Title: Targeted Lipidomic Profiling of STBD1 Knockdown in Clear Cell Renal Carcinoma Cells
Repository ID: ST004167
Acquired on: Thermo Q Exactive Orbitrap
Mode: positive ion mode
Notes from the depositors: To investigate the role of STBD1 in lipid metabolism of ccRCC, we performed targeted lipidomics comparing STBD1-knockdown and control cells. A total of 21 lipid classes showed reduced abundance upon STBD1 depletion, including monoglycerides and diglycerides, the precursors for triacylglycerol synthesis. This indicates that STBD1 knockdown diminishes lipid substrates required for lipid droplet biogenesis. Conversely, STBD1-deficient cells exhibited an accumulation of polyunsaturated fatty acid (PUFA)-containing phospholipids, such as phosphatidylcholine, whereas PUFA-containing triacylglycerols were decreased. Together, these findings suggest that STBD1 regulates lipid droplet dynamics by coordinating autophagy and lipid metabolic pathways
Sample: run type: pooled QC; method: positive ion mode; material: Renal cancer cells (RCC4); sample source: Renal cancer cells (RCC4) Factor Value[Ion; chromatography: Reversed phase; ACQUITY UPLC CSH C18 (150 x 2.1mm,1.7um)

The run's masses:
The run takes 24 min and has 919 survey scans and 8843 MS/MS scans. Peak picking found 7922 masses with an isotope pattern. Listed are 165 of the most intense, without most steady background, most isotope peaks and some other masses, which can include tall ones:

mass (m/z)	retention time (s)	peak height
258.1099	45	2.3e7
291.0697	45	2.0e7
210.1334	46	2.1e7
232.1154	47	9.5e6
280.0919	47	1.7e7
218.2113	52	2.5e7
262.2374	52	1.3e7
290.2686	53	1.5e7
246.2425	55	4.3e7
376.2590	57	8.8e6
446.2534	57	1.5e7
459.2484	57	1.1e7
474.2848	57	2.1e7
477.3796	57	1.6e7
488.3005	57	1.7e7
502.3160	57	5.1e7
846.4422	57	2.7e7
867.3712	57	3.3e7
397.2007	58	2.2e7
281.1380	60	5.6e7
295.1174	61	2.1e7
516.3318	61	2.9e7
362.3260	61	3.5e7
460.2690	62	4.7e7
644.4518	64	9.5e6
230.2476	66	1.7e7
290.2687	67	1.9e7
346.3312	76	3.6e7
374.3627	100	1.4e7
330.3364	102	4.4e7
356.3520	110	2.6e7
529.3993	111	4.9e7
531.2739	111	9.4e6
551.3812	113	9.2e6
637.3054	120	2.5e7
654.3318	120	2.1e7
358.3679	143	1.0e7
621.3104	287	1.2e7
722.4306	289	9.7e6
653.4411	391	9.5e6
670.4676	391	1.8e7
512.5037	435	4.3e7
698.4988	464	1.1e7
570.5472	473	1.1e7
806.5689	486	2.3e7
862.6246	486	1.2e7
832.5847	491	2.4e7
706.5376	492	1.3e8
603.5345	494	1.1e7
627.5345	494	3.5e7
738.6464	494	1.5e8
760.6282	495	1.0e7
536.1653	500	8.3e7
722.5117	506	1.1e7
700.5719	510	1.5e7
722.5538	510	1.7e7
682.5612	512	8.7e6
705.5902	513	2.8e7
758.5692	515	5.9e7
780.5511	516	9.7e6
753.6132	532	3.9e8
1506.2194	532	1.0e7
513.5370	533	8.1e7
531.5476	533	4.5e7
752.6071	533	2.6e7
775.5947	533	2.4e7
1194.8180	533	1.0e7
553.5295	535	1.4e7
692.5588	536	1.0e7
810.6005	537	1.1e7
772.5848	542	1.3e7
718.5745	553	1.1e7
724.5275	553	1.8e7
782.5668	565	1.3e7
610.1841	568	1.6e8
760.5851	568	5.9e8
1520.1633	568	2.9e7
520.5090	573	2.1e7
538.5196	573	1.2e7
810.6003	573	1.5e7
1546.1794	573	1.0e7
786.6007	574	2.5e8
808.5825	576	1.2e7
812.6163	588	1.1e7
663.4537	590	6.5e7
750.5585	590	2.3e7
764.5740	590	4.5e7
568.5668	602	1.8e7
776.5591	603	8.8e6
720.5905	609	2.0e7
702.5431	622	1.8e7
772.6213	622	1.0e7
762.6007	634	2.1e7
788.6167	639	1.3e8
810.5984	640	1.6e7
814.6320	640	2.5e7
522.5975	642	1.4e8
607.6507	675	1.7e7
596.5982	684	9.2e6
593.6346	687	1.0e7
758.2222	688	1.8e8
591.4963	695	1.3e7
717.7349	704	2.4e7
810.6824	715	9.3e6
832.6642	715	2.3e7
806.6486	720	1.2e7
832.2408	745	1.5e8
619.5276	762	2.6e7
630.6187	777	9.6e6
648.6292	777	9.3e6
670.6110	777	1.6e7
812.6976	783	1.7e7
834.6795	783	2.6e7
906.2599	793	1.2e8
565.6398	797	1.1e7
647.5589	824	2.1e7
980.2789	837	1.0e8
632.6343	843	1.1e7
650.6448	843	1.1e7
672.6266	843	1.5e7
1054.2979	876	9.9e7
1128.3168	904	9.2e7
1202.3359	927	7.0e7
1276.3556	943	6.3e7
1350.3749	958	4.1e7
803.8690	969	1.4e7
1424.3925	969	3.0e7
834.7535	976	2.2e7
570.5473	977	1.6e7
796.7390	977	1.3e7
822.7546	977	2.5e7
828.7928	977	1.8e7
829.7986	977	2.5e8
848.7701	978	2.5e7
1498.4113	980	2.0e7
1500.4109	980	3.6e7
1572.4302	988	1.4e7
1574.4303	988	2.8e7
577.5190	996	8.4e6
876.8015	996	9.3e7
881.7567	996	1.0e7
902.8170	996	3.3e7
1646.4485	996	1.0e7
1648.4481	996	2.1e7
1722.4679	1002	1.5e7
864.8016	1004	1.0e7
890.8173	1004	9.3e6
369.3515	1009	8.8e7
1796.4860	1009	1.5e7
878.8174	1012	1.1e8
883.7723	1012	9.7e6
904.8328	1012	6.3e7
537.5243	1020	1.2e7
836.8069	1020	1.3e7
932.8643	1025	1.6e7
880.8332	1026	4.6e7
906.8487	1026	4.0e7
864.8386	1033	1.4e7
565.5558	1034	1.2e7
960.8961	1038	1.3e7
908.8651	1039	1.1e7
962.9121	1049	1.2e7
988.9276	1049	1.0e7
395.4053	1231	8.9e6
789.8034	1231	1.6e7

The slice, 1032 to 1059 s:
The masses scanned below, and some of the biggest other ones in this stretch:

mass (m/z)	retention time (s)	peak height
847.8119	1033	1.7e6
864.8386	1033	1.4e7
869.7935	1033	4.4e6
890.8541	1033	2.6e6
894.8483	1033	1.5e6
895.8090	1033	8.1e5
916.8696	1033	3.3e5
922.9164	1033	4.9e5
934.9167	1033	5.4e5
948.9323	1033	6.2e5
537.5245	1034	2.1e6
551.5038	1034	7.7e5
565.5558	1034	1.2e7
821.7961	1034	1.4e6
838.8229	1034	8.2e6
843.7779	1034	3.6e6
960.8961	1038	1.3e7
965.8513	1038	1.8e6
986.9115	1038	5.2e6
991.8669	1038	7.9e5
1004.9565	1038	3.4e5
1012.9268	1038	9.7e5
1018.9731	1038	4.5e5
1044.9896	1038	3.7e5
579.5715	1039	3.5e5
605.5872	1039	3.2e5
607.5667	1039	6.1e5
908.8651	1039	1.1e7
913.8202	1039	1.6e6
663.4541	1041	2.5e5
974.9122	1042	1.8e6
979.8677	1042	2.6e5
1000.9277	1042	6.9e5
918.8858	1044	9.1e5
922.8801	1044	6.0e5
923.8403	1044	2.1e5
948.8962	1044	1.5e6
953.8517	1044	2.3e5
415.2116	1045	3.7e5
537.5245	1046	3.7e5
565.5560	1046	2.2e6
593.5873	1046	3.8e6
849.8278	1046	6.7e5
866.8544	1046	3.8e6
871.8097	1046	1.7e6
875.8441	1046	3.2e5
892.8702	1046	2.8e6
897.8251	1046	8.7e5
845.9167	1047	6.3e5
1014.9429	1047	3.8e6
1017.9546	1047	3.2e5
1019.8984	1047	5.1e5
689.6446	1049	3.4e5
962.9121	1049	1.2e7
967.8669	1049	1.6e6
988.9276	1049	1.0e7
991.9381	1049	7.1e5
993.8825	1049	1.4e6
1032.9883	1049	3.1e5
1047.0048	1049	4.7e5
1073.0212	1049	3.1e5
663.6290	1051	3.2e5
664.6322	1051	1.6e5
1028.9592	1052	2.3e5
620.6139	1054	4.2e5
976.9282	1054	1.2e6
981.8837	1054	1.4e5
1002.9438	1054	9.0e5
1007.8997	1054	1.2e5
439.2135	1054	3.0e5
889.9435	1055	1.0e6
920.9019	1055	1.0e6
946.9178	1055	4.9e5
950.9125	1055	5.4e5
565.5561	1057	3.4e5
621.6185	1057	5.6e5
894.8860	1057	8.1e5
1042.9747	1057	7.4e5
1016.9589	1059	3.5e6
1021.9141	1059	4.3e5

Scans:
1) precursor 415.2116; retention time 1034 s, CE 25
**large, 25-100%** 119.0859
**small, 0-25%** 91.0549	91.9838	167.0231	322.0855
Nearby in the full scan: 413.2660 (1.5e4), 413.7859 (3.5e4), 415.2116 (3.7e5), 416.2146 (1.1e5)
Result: Composition C24H31O6+; not identified further. (p = 0.92).
Structure candidates, most likely first:
  Schizandrin, COc1cc2c(c(OC)c1OC)-c1c(cc(OC)c(OC)c1OC)CC(C)(O)C(C)C2 as [M+H-H2O]+ 27%
  CCc1ccc(C2OC3COC(c4ccc(CC)cc4)OC3C(C(O)CO)O2)cc1 as [M+H]+ 4%
  something else 69%
Peak formulas, by exact mass:
  119.0859: C9H11+

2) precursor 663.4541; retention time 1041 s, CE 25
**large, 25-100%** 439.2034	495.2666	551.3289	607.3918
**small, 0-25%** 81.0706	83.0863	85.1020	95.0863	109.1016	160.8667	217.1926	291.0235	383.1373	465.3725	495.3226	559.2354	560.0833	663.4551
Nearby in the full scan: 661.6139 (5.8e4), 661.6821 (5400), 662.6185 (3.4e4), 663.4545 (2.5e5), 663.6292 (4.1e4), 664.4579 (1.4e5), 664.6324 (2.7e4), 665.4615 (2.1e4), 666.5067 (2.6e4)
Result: Putatively Tris(2,4-di-tert-butylphenyl)phosphate (C42H63O4P, [M+H]+): CC(C)(C)c1cc(C(C)(C)C)ccc1OP(=O)(Oc1ccc(C(C)(C)C)cc1C(C)(C)C)Oc1ccc(C(C)(C)C)cc1C(C)(C)C No standard was run, so an isomer is possible.
Peak formulas, by exact mass:
  495.2666: C30H40O4P+
  607.3918: C38H56O4P+
  663.4551: C42H64O4P+ precursor

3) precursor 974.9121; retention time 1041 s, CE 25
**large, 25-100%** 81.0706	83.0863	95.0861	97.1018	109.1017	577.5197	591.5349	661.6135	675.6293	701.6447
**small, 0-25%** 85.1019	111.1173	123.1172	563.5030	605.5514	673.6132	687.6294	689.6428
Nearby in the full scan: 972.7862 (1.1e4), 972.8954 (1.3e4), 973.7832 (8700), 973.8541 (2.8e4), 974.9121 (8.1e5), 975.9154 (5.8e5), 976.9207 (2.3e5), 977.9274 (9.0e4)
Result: triacylglycerol; TG 59:2; C62H116O6; [M+NH4]+.
Peak formulas, by exact mass:
  81.0706: C6H9+
  83.0863: C6H11+
  85.1019: C6H13+
  95.0861: C7H11+
  97.1018: C7H13+
  109.1017: C8H13+
  111.1173: C8H15+
  123.1172: C9H15+
  577.5197: C37H69O4+
  605.5514: C39H73O4+
  675.6293: C44H83O4+
  687.6294: C45H83O4+

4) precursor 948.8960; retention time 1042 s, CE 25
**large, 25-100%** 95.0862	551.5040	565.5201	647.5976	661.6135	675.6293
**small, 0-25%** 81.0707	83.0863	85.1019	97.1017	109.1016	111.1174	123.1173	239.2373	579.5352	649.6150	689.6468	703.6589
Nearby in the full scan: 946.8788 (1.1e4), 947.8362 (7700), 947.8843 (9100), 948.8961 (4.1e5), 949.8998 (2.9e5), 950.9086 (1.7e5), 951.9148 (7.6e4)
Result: triacylglycerol; TG 57:1; C60H114O6; [M+NH4]+.
Peak formulas, by exact mass:
  81.0707: C6H9+
  83.0863: C6H11+
  85.1019: C6H13+
  95.0862: C7H11+
  97.1017: C7H13+
  109.1016: C8H13+
  111.1174: C8H15+
  123.1173: C9H15+
  239.2373: C16H31O+
  551.5040: C35H67O4+
  565.5201: C36H69O4+
  649.6150: C42H81O4+
  675.6293: C44H83O4+
  689.6468: C45H85O4+

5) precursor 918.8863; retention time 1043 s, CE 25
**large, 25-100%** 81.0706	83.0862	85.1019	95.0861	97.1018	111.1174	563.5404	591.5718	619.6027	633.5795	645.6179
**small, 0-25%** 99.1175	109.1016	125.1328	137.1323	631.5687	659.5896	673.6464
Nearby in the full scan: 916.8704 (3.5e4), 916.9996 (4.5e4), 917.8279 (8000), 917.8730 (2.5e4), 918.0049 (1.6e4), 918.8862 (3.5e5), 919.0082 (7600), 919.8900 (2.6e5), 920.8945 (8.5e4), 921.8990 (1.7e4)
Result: Composition C59H116NO5+; not identified further. (p = 0.92).
Peak formulas, by exact mass:
  81.0706: C6H9+
  83.0862: C6H11+
  85.1019: C6H13+
  95.0861: C7H11+
  97.1018: C7H13+
  99.1175: C7H15+
  109.1016: C8H13+
  111.1174: C8H15+
  125.1328: C9H17+
  137.1323: C10H17+
  563.5404: C37H71O3+
  591.5718: C39H75O3+

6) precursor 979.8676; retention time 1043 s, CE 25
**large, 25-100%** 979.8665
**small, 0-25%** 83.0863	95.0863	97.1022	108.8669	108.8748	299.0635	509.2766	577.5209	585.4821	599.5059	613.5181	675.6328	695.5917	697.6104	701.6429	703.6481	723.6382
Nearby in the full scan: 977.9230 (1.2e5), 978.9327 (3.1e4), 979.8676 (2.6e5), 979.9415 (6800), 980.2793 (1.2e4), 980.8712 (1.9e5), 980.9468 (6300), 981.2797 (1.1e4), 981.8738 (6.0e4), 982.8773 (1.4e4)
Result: Comes out with scan 3, and together they fit one molecule, C62H116O6, as [M+NH4]+ there and [M+Na]+ here. That would make the ion C62H116NaO6+.

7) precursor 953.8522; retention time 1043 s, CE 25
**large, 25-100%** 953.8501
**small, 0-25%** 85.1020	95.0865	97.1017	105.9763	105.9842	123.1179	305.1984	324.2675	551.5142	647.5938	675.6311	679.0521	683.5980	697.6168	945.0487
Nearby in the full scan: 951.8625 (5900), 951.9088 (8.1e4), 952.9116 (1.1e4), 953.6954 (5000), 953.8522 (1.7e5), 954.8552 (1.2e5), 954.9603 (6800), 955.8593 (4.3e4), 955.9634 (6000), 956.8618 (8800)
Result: Comes out with scan 4, and together they fit one molecule, C60H114O6, as [M+NH4]+ there and [M+Na]+ here. So this ion is probably C60H114NaO6+.

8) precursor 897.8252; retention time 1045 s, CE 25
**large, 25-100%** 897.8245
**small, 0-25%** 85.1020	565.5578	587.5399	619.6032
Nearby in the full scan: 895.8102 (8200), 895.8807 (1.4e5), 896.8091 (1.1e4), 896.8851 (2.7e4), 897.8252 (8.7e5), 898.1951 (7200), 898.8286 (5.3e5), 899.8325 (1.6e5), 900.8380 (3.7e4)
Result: Best ion formula, uncertain: C57H110NaO5+.
Peak formulas, by exact mass:
  85.1020: C6H13+
  565.5578: C37H73O3+
  587.5399: C37H72NaO3+
  897.8245: C57H110NaO5+ precursor

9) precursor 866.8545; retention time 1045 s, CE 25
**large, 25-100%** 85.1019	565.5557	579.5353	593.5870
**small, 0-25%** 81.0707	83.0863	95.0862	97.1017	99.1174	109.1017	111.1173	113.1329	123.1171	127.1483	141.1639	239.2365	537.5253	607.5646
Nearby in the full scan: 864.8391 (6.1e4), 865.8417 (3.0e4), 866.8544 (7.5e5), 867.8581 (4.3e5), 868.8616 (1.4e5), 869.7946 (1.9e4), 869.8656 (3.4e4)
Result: Best ion formula, uncertain: C55H112NO5+.

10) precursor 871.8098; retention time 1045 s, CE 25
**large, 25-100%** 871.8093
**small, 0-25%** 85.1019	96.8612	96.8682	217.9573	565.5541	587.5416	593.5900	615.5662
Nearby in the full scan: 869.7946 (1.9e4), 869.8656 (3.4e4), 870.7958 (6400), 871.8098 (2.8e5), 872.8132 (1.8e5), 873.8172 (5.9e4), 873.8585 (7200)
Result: Comes out with scan 9, and the two masses fit one molecule, C55H108O5, as [M+NH4]+ there and [M+Na]+ here. The ion is then C55H108NaO5+.

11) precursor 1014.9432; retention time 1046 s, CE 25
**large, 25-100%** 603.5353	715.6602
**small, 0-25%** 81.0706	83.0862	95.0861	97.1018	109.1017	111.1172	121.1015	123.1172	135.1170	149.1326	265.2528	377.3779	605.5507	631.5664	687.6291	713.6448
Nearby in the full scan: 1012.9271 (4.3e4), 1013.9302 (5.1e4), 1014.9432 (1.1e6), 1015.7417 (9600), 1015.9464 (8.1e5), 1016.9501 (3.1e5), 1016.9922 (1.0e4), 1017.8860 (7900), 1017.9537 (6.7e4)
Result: triacylglycerol; TG 62:3; C65H120O6; [M+NH4]+.
Peak formulas, by exact mass:
  81.0706: C6H9+
  83.0862: C6H11+
  95.0861: C7H11+
  97.1018: C7H13+
  109.1017: C8H13+
  111.1172: C8H15+
  121.1015: C9H13+
  123.1172: C9H15+
  135.1170: C10H15+
  149.1326: C11H17+
  265.2528: C18H33O+
  603.5353: C39H71O4+

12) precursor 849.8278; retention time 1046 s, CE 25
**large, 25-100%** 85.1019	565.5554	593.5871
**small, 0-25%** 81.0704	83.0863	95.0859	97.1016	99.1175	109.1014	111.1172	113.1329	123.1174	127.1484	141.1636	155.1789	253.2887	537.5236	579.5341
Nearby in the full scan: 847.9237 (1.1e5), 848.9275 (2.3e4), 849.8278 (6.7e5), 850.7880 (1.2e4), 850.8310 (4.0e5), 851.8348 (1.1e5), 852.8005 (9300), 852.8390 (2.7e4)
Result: Comes out with scan 9, and together they fit one molecule, C55H108O5, as [M+NH4]+ there and [M+H]+ here. The ion is then C55H109O5+.

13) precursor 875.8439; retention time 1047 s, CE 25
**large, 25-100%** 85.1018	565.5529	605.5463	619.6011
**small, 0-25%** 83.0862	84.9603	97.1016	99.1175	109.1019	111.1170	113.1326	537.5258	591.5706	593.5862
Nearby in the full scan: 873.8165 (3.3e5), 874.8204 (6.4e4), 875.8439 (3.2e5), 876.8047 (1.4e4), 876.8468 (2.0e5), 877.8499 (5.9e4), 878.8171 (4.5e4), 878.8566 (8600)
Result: Elutes with scan 8, and the two masses fit one molecule, C57H110O5, as [M+Na]+ there and [M+H]+ here. The ion is then C57H111O5+.

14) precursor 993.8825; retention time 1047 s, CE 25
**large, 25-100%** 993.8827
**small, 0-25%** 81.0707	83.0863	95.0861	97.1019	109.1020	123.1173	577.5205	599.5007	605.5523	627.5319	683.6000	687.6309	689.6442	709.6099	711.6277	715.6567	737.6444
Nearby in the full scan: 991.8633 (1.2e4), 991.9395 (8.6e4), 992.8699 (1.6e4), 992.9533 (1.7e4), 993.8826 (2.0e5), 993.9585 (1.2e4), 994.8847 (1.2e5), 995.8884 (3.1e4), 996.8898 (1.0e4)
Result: Ion C63H118NaO6+, likely [M+Na]+ of C63H118O6; structure open. (p = 0.86). Class: Glycerolipids.
Peak formulas, by exact mass:
  81.0707: C6H9+
  83.0863: C6H11+
  95.0861: C7H11+
  97.1019: C7H13+
  109.1020: C8H13+
  123.1173: C9H15+
  689.6442: C43H86NaO4+
  711.6277: C45H84NaO4+
  737.6444: C47H86NaO4+
  993.8827: C63H118NaO6+ precursor

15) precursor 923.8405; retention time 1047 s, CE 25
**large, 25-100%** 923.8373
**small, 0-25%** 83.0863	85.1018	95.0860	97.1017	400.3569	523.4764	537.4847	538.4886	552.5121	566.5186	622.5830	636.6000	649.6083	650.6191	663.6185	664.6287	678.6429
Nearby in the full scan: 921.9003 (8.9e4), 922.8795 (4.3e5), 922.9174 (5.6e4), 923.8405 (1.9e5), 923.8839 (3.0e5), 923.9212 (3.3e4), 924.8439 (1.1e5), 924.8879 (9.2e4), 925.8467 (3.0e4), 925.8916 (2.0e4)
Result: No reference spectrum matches. Formula: undetermined. Low-mass fragments fit 97.1017 C7H13+, 95.0860 C7H11+, 85.1018 C6H13+, 83.0863 C6H11+. The spectrum may be mixed.

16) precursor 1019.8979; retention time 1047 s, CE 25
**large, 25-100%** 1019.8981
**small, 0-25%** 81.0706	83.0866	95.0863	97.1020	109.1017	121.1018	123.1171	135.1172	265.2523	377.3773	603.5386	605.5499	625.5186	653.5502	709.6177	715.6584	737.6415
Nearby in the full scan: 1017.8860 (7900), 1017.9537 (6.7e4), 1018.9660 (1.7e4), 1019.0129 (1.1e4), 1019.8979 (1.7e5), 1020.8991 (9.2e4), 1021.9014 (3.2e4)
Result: Elutes with scan 11, and the two masses fit one molecule, C65H120O6, as [M+NH4]+ there and [M+Na]+ here. So this ion is probably C65H120NaO6+.
Peak formulas, by exact mass:
  81.0706: C6H9+
  83.0866: C6H11+
  95.0863: C7H11+
  97.1020: C7H13+
  109.1017: C8H13+
  121.1018: C9H13+
  123.1171: C9H15+
  135.1172: C10H15+
  265.2523: C16H34NaO+
  377.3773: C24H50NaO+
  603.5386: C39H71O4+
  605.5499: C37H74NaO4+
  625.5186: C39H70NaO4+
  653.5502: C41H74NaO4+
  709.6177: C47H81O4+
  715.6584: C45H88NaO4+
  1019.8981: C65H120NaO6+ precursor

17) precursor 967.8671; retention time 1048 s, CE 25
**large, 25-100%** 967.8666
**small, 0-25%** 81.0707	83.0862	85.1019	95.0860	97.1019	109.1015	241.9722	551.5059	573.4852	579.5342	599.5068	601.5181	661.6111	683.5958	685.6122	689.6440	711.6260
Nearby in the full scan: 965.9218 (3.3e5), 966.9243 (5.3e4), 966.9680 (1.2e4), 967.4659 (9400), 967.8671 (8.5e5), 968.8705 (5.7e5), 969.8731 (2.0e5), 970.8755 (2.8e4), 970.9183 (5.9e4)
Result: Composition C61H116NaO6+; not identified further. (p = 0.98).
Peak formulas, by exact mass:
  81.0707: C6H9+
  83.0862: C6H11+
  85.1019: C6H13+
  95.0860: C7H11+
  97.1019: C7H13+
  109.1015: C8H13+
  551.5059: C35H67O4+
  579.5342: C35H72NaO4+
  601.5181: C37H70NaO4+
  683.5958: C43H80NaO4+
  685.6122: C43H82NaO4+
  689.6440: C43H86NaO4+
  967.8666: C61H116NaO6+ precursor

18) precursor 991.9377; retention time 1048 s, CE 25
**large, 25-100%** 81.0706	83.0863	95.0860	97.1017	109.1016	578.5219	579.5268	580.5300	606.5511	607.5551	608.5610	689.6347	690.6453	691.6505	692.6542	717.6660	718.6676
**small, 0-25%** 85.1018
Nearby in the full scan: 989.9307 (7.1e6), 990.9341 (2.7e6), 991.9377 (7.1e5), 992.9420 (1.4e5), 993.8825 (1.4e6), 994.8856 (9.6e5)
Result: Composition C62H123N2O6+; not identified further. This ion alone may not settle the call.

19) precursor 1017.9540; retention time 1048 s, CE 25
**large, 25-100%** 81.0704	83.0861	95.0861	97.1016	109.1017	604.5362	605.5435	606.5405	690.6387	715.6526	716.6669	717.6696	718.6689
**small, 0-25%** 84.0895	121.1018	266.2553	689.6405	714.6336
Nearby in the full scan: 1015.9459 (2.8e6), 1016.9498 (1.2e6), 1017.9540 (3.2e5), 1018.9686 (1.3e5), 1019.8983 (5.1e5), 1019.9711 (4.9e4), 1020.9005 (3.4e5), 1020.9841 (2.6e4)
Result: Composition C64H125N2O6+; not identified further. This ion alone may not settle the call.

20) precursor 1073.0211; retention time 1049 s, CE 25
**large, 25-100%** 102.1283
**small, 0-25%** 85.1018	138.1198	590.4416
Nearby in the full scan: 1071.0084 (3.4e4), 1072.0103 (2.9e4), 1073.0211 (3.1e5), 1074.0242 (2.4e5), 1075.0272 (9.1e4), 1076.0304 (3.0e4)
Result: Best ion formula, uncertain: C69H134NO6+. (p = 0.69).
Peak formulas, by exact mass:
  85.1018: C6H13+

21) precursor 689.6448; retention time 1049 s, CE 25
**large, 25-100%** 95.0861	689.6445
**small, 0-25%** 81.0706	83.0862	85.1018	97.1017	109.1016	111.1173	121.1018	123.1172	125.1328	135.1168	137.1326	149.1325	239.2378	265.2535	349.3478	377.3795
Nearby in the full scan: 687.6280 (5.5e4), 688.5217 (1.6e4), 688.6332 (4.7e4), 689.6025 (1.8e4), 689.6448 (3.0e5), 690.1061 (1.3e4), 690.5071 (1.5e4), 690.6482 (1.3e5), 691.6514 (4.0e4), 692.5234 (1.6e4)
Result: Appears at about the same time as scan 14, whose fragments include this mass, so it may be a piece formed before the scan. From this scan alone: Best ion formula, uncertain: C45H85O4+. (p = 0.88).
Peak formulas, by exact mass:
  81.0706: C6H9+
  83.0862: C6H11+
  85.1018: C6H13+
  95.0861: C7H11+
  97.1017: C7H13+
  109.1016: C8H13+
  111.1173: C8H15+
  121.1018: C9H13+
  123.1172: C9H15+
  125.1328: C9H17+
  135.1168: C10H15+
  137.1326: C10H17+
  149.1325: C11H17+
  239.2378: C16H31O+
  265.2535: C18H33O+
  349.3478: C24H45O+
  377.3795: C26H49O+
  689.6445: C45H85O4+ precursor

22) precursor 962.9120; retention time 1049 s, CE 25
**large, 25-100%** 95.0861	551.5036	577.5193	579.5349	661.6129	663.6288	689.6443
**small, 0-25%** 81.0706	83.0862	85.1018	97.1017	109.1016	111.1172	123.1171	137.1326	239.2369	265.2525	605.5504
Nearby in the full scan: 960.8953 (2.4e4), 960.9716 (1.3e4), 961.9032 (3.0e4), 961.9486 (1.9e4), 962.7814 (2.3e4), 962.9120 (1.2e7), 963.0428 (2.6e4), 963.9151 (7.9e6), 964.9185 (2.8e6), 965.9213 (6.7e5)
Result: [M+NH4]+ of TG 58:1, C61H116O6 (rule-based lipid annotation).
Peak formulas, by exact mass:
  81.0706: C6H9+
  83.0862: C6H11+
  85.1018: C6H13+
  95.0861: C7H11+
  97.1017: C7H13+
  109.1016: C8H13+
  111.1172: C8H15+
  123.1171: C9H15+
  137.1326: C10H17+

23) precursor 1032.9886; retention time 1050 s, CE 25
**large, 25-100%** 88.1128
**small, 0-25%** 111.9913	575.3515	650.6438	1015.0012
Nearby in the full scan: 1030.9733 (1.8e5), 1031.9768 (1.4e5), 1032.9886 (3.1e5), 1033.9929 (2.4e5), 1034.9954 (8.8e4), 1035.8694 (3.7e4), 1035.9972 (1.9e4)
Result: Best ion formula, uncertain: C66H130NO6+. A better scan would help confirm this. (p = 0.70)

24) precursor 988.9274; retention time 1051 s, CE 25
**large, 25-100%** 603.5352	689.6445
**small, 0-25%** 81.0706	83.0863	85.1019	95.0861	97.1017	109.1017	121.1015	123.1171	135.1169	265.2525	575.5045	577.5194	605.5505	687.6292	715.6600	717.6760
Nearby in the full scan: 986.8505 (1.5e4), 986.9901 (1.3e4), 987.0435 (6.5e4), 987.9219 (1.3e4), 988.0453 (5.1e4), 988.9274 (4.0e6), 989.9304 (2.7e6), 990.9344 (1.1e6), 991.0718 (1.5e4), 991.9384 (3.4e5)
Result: Elutes with scan 14, and together they fit one molecule, C63H118O6, as [M+Na]+ there and [M+NH4]+ here. Level 3: TG 60:2 | C63H118O6 | [M+NH4]+. Sum composition; the individual chains are not resolved.
Peak formulas, by exact mass:
  81.0706: C6H9+
  83.0863: C6H11+
  85.1019: C6H13+
  95.0861: C7H11+
  97.1017: C7H13+
  109.1017: C8H13+
  121.1015: C9H13+
  123.1171: C9H15+
  135.1169: C10H15+
  575.5045: C37H67O4+

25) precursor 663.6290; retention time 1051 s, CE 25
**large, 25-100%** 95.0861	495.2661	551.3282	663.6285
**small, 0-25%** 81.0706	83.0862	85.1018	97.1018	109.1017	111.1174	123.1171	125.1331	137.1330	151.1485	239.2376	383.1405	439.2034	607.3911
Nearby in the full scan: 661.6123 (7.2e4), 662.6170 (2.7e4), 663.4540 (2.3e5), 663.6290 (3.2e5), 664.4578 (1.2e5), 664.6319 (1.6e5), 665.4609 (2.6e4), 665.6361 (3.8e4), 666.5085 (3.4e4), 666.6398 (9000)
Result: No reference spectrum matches. Formula: undetermined. Low-mass fragments fit 137.1330 C10H17+, 123.1171 C9H15+, 111.1174 C8H15+, 109.1017 C8H13+, 97.1018 C7H13+, 95.0861 C7H11+, 85.1018 C6H13+, 83.0862 C6H11+, 81.0706 C6H9+.

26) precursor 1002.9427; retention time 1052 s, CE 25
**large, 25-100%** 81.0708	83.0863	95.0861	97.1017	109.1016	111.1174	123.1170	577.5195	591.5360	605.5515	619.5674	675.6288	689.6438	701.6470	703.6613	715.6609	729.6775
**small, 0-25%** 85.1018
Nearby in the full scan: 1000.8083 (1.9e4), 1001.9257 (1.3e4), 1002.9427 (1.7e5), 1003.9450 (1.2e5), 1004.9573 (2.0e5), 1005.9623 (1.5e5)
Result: Lipid: TG 61:2 (C64H120O6, [M+NH4]+).
Peak formulas, by exact mass:
  81.0708: C6H9+
  83.0863: C6H11+
  85.1018: C6H13+
  95.0861: C7H11+
  97.1017: C7H13+
  109.1016: C8H13+
  111.1174: C8H15+
  123.1170: C9H15+
  591.5360: C38H71O4+
  605.5515: C39H73O4+
  619.5674: C40H75O4+
  701.6470: C46H85O4+
  703.6613: C46H87O4+
  715.6609: C47H87O4+
  729.6775: C48H89O4+

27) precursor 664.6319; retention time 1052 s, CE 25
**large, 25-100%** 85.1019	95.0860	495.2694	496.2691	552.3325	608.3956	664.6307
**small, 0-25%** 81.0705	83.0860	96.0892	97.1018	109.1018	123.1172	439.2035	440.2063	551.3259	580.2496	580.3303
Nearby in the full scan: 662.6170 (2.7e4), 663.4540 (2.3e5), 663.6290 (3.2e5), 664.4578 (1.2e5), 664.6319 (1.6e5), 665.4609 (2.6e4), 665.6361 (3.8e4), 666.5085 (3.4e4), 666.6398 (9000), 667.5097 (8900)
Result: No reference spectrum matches. Formula: undetermined. Low-mass fragments fit 123.1172 C9H15+, 109.1018 C8H13+, 97.1018 C7H13+, 95.0860 C7H11+, 85.1019 C6H13+, 83.0860 C6H11+, 81.0705 C6H9+.

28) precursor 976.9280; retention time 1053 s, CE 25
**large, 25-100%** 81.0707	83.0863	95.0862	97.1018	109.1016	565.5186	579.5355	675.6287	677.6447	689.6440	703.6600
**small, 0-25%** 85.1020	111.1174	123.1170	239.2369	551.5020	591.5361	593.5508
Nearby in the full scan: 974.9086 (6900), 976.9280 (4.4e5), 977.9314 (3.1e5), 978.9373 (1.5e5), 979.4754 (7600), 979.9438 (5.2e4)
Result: Level 3: TG 59:1 | C62H118O6 | [M+NH4]+.
Peak formulas, by exact mass:
  81.0707: C6H9+
  83.0863: C6H11+
  85.1020: C6H13+
  95.0862: C7H11+
  97.1018: C7H13+
  109.1016: C8H13+
  111.1174: C8H15+
  123.1170: C9H15+
  579.5355: C37H71O4+
  591.5361: C38H71O4+

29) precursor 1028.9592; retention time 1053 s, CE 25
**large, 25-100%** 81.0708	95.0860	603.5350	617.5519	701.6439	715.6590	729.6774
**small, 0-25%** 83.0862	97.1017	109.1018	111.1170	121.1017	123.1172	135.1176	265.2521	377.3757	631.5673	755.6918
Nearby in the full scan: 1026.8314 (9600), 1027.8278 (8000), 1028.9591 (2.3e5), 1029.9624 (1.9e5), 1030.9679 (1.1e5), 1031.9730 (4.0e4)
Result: Ion C66H126NO6+, likely [M+NH4]+ of C66H122O6; structure open. (p = 0.86).
Peak formulas, by exact mass:
  81.0708: C6H9+
  83.0862: C6H11+
  95.0860: C7H11+
  97.1017: C7H13+
  109.1018: C8H13+
  111.1170: C8H15+
  121.1017: C9H13+
  123.1172: C9H15+
  135.1176: C10H15+
  617.5519: C40H73O4+
  631.5673: C41H75O4+
  729.6774: C48H89O4+

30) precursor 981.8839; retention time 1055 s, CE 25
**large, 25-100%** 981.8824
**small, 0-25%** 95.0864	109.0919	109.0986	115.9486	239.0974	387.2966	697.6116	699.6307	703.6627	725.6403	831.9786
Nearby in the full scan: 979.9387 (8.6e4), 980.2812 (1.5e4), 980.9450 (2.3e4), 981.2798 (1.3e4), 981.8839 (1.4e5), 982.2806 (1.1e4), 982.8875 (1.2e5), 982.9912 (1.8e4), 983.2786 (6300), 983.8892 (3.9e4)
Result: Comes out with scan 28, and the two masses fit one molecule, C62H118O6, as [M+NH4]+ there and [M+Na]+ here. The ion is then C62H118NaO6+.

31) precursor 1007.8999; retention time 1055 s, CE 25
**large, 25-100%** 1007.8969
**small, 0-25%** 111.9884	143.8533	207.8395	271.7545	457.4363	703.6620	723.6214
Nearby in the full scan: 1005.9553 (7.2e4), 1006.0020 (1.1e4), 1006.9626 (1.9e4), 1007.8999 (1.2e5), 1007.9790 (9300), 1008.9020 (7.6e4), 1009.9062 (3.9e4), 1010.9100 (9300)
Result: Appears at about the same time as scan 26, and together they fit one molecule, C64H120O6, as [M+NH4]+ there and [M+Na]+ here. That would make the ion C64H120NaO6+.

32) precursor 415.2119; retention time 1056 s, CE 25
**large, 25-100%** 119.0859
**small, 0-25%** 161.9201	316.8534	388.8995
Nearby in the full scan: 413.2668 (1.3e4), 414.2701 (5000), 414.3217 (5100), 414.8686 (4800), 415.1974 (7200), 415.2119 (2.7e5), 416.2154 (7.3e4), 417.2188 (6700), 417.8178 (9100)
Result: Best ion formula, uncertain: C24H31O6+. (p = 0.79).
Structure candidates for C24H30O6 [M+H]+, most likely first:
  Dimethyldibenzylidene sorbitol, Cc1ccc(C2OC3COC(c4ccc(C)c(C)c4)OC3C(C(O)CO)O2)cc1C 27%
  CCc1ccc(C2OC3COC(c4ccc(CC)cc4)OC3C(C(O)CO)O2)cc1 7%
  something else 66%
Peak formulas, by exact mass:
  119.0859: C9H11+

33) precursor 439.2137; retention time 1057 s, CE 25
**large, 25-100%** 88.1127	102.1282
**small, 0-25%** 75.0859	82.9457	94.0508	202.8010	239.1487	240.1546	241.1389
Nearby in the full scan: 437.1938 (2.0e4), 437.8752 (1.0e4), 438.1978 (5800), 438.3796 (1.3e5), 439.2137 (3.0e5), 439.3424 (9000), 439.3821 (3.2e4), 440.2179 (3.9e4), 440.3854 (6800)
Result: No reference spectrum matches. Formula: undetermined. Low-mass fragments fit 102.1282 C6H16N+, 88.1127 C5H14N+.

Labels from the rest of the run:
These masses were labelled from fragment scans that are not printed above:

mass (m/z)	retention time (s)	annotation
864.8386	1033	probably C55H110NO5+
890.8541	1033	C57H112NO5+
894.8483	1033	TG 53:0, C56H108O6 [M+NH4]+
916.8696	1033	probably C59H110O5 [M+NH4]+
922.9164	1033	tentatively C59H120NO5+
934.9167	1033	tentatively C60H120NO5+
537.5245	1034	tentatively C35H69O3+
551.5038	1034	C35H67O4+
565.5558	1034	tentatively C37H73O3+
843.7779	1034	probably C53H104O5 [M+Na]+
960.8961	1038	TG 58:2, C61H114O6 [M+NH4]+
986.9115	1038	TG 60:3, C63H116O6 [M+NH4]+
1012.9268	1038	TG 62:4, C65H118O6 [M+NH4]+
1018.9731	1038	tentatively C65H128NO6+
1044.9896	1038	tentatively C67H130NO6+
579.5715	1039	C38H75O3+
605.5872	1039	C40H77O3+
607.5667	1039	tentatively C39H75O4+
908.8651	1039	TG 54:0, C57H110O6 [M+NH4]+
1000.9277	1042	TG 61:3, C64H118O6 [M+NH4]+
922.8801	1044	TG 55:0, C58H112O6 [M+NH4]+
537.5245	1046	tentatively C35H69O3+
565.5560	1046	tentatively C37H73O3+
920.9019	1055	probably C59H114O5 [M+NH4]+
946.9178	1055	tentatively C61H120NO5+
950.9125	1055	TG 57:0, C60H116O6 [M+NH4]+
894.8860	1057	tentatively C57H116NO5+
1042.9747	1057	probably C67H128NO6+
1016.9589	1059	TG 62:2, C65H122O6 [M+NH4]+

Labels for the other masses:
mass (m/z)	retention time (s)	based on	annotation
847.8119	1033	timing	probably [M+H]+ of the molecule that gives 864.8386 (C55H106O5)
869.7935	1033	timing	probably [M+Na]+ of the molecule that gives 864.8386 (C55H106O5)
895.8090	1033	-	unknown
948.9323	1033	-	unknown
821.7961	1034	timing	probably [M+H]+ of the molecule that gives 843.7779 (C53H104O5)
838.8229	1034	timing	probably [M+NH4]+ of the molecule that gives 843.7779 (C53H104O5)
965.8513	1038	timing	probably [M+Na]+ of the molecule that gives 960.8961 (TG 58:2)
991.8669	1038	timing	probably [M+Na]+ of the molecule that gives 986.9115 (TG 60:3)
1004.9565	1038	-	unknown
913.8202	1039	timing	probably [M+Na]+ of the molecule that gives 908.8651 (TG 54:0)
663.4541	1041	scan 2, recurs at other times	putatively Tris(2,4-di-tert-butylphenyl)phosphate, C42H63O4P [M+H]+, usually a lab contaminant (perhaps background, or a peak's tail)
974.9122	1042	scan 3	TG 59:2, C62H116O6 [M+NH4]+
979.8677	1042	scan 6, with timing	probably [M+Na]+ of the molecule that gives 974.9122 (TG 59:2)
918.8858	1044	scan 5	C59H116NO5+
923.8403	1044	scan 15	unknown
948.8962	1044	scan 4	TG 57:1, C60H114O6 [M+NH4]+
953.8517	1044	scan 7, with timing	probably [M+Na]+ of the molecule that gives 948.8962 (TG 57:1)
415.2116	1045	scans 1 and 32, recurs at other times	C24H31O6+ (perhaps background, or a peak's tail)
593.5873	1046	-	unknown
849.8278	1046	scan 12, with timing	probably [M+H]+ of the molecule that gives 866.8544 (tentatively C55H108O5)
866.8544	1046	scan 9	tentatively C55H112NO5+, which with 849.8278 and 871.8097 fits [M+NH4]+ of C55H108O5
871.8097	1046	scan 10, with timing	probably [M+Na]+ of the molecule that gives 866.8544 (tentatively C55H108O5)
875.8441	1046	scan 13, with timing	probably [M+H]+ of the molecule that gives 897.8251 (tentatively C57H110O5)
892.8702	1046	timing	probably [M+NH4]+ of the molecule that gives 897.8251 (tentatively C57H110O5)
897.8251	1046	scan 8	tentatively C57H110NaO5+, which with 875.8441 and 892.8702 fits [M+Na]+ of C57H110O5
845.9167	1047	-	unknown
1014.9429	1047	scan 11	TG 62:3, C65H120O6 [M+NH4]+
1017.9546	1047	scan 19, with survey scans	probably an isotope peak of 1014.9429, and not the ion that its scan alone suggests
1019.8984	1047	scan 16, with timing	probably [M+Na]+ of the molecule that gives 1014.9429 (TG 62:3)
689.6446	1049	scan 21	tentatively C45H85O4+
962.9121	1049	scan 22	TG 58:1, C61H116O6 [M+NH4]+
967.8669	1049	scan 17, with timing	probably [M+Na]+ of the molecule that gives 962.9121 (TG 58:1)
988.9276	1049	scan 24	TG 60:2, C63H118O6 [M+NH4]+
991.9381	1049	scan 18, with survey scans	probably an isotope peak of 988.9276, and not the ion that its scan alone suggests
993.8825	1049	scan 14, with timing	probably [M+Na]+ of the molecule that gives 988.9276 (TG 60:2)
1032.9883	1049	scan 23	tentatively C66H130NO6+
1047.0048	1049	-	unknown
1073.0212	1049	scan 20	tentatively C69H134NO6+
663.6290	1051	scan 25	unknown
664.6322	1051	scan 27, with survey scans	probably an isotope peak of 663.6290
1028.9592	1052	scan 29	probably C66H122O6 [M+NH4]+
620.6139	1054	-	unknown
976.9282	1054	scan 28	TG 59:1, C62H118O6 [M+NH4]+
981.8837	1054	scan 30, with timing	probably [M+Na]+ of the molecule that gives 976.9282 (TG 59:1)
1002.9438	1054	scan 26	TG 61:2, C64H120O6 [M+NH4]+
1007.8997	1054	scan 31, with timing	probably [M+Na]+ of the molecule that gives 1002.9438 (TG 61:2)
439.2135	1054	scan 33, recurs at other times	unknown (perhaps background, or a peak's tail)
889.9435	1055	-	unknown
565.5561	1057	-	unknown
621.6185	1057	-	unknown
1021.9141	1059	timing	probably [M+Na]+ of the molecule that gives 1016.9589 (TG 62:2)

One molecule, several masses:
- At 1033 s, 3 masses probably come from one molecule, C55H106O5: 864.8386 [M+NH4]+, 847.8119 [M+H]+ and 869.7935 [M+Na]+.
- At 1034 s, 3 masses probably come from one molecule, C53H104O5: 843.7779 [M+Na]+, 821.7961 [M+H]+ and 838.8229 [M+NH4]+.
- At 1038 s, 2 masses probably come from one molecule, TG 58:2 (C61H114O6): 960.8961 [M+NH4]+ and 965.8513 [M+Na]+.
- At 1038 s, 2 masses probably come from one molecule, TG 60:3 (C63H116O6): 986.9115 [M+NH4]+ and 991.8669 [M+Na]+.
- At 1039 s, 2 masses probably come from one molecule, TG 54:0 (C57H110O6): 908.8651 [M+NH4]+ and 913.8202 [M+Na]+.
- At 1042 s, 2 masses probably come from one molecule, TG 59:2 (C62H116O6): 974.9122 [M+NH4]+ and 979.8677 [M+Na]+.
- At 1044 s, 2 masses probably come from one molecule, TG 57:1 (C60H114O6): 948.8962 [M+NH4]+ and 953.8517 [M+Na]+.
- At 1046 s, 3 masses probably come from one molecule, C55H108O5: 866.8544 [M+NH4]+, 849.8278 [M+H]+ and 871.8097 [M+Na]+.
- At 1046 s, 3 masses probably come from one molecule, C57H110O5: 897.8251 [M+Na]+, 875.8441 [M+H]+ and 892.8702 [M+NH4]+.
- At 1047 s, 2 masses probably come from one molecule, TG 62:3 (C65H120O6): 1014.9429 [M+NH4]+ and 1019.8984 [M+Na]+.
- At 1049 s, 2 masses probably come from one molecule, TG 58:1 (C61H116O6): 962.9121 [M+NH4]+ and 967.8669 [M+Na]+.
- At 1049 s, 2 masses probably come from one molecule, TG 60:2 (C63H118O6): 988.9276 [M+NH4]+ and 993.8825 [M+Na]+.
- At 1054 s, 2 masses probably come from one molecule, TG 59:1 (C62H118O6): 976.9282 [M+NH4]+ and 981.8837 [M+Na]+.
- At 1054 s, 2 masses probably come from one molecule, TG 61:2 (C64H120O6): 1002.9438 [M+NH4]+ and 1007.8997 [M+Na]+.
- At 1059 s, 2 masses probably come from one molecule, TG 62:2 (C65H122O6): 1016.9589 [M+NH4]+ and 1021.9141 [M+Na]+.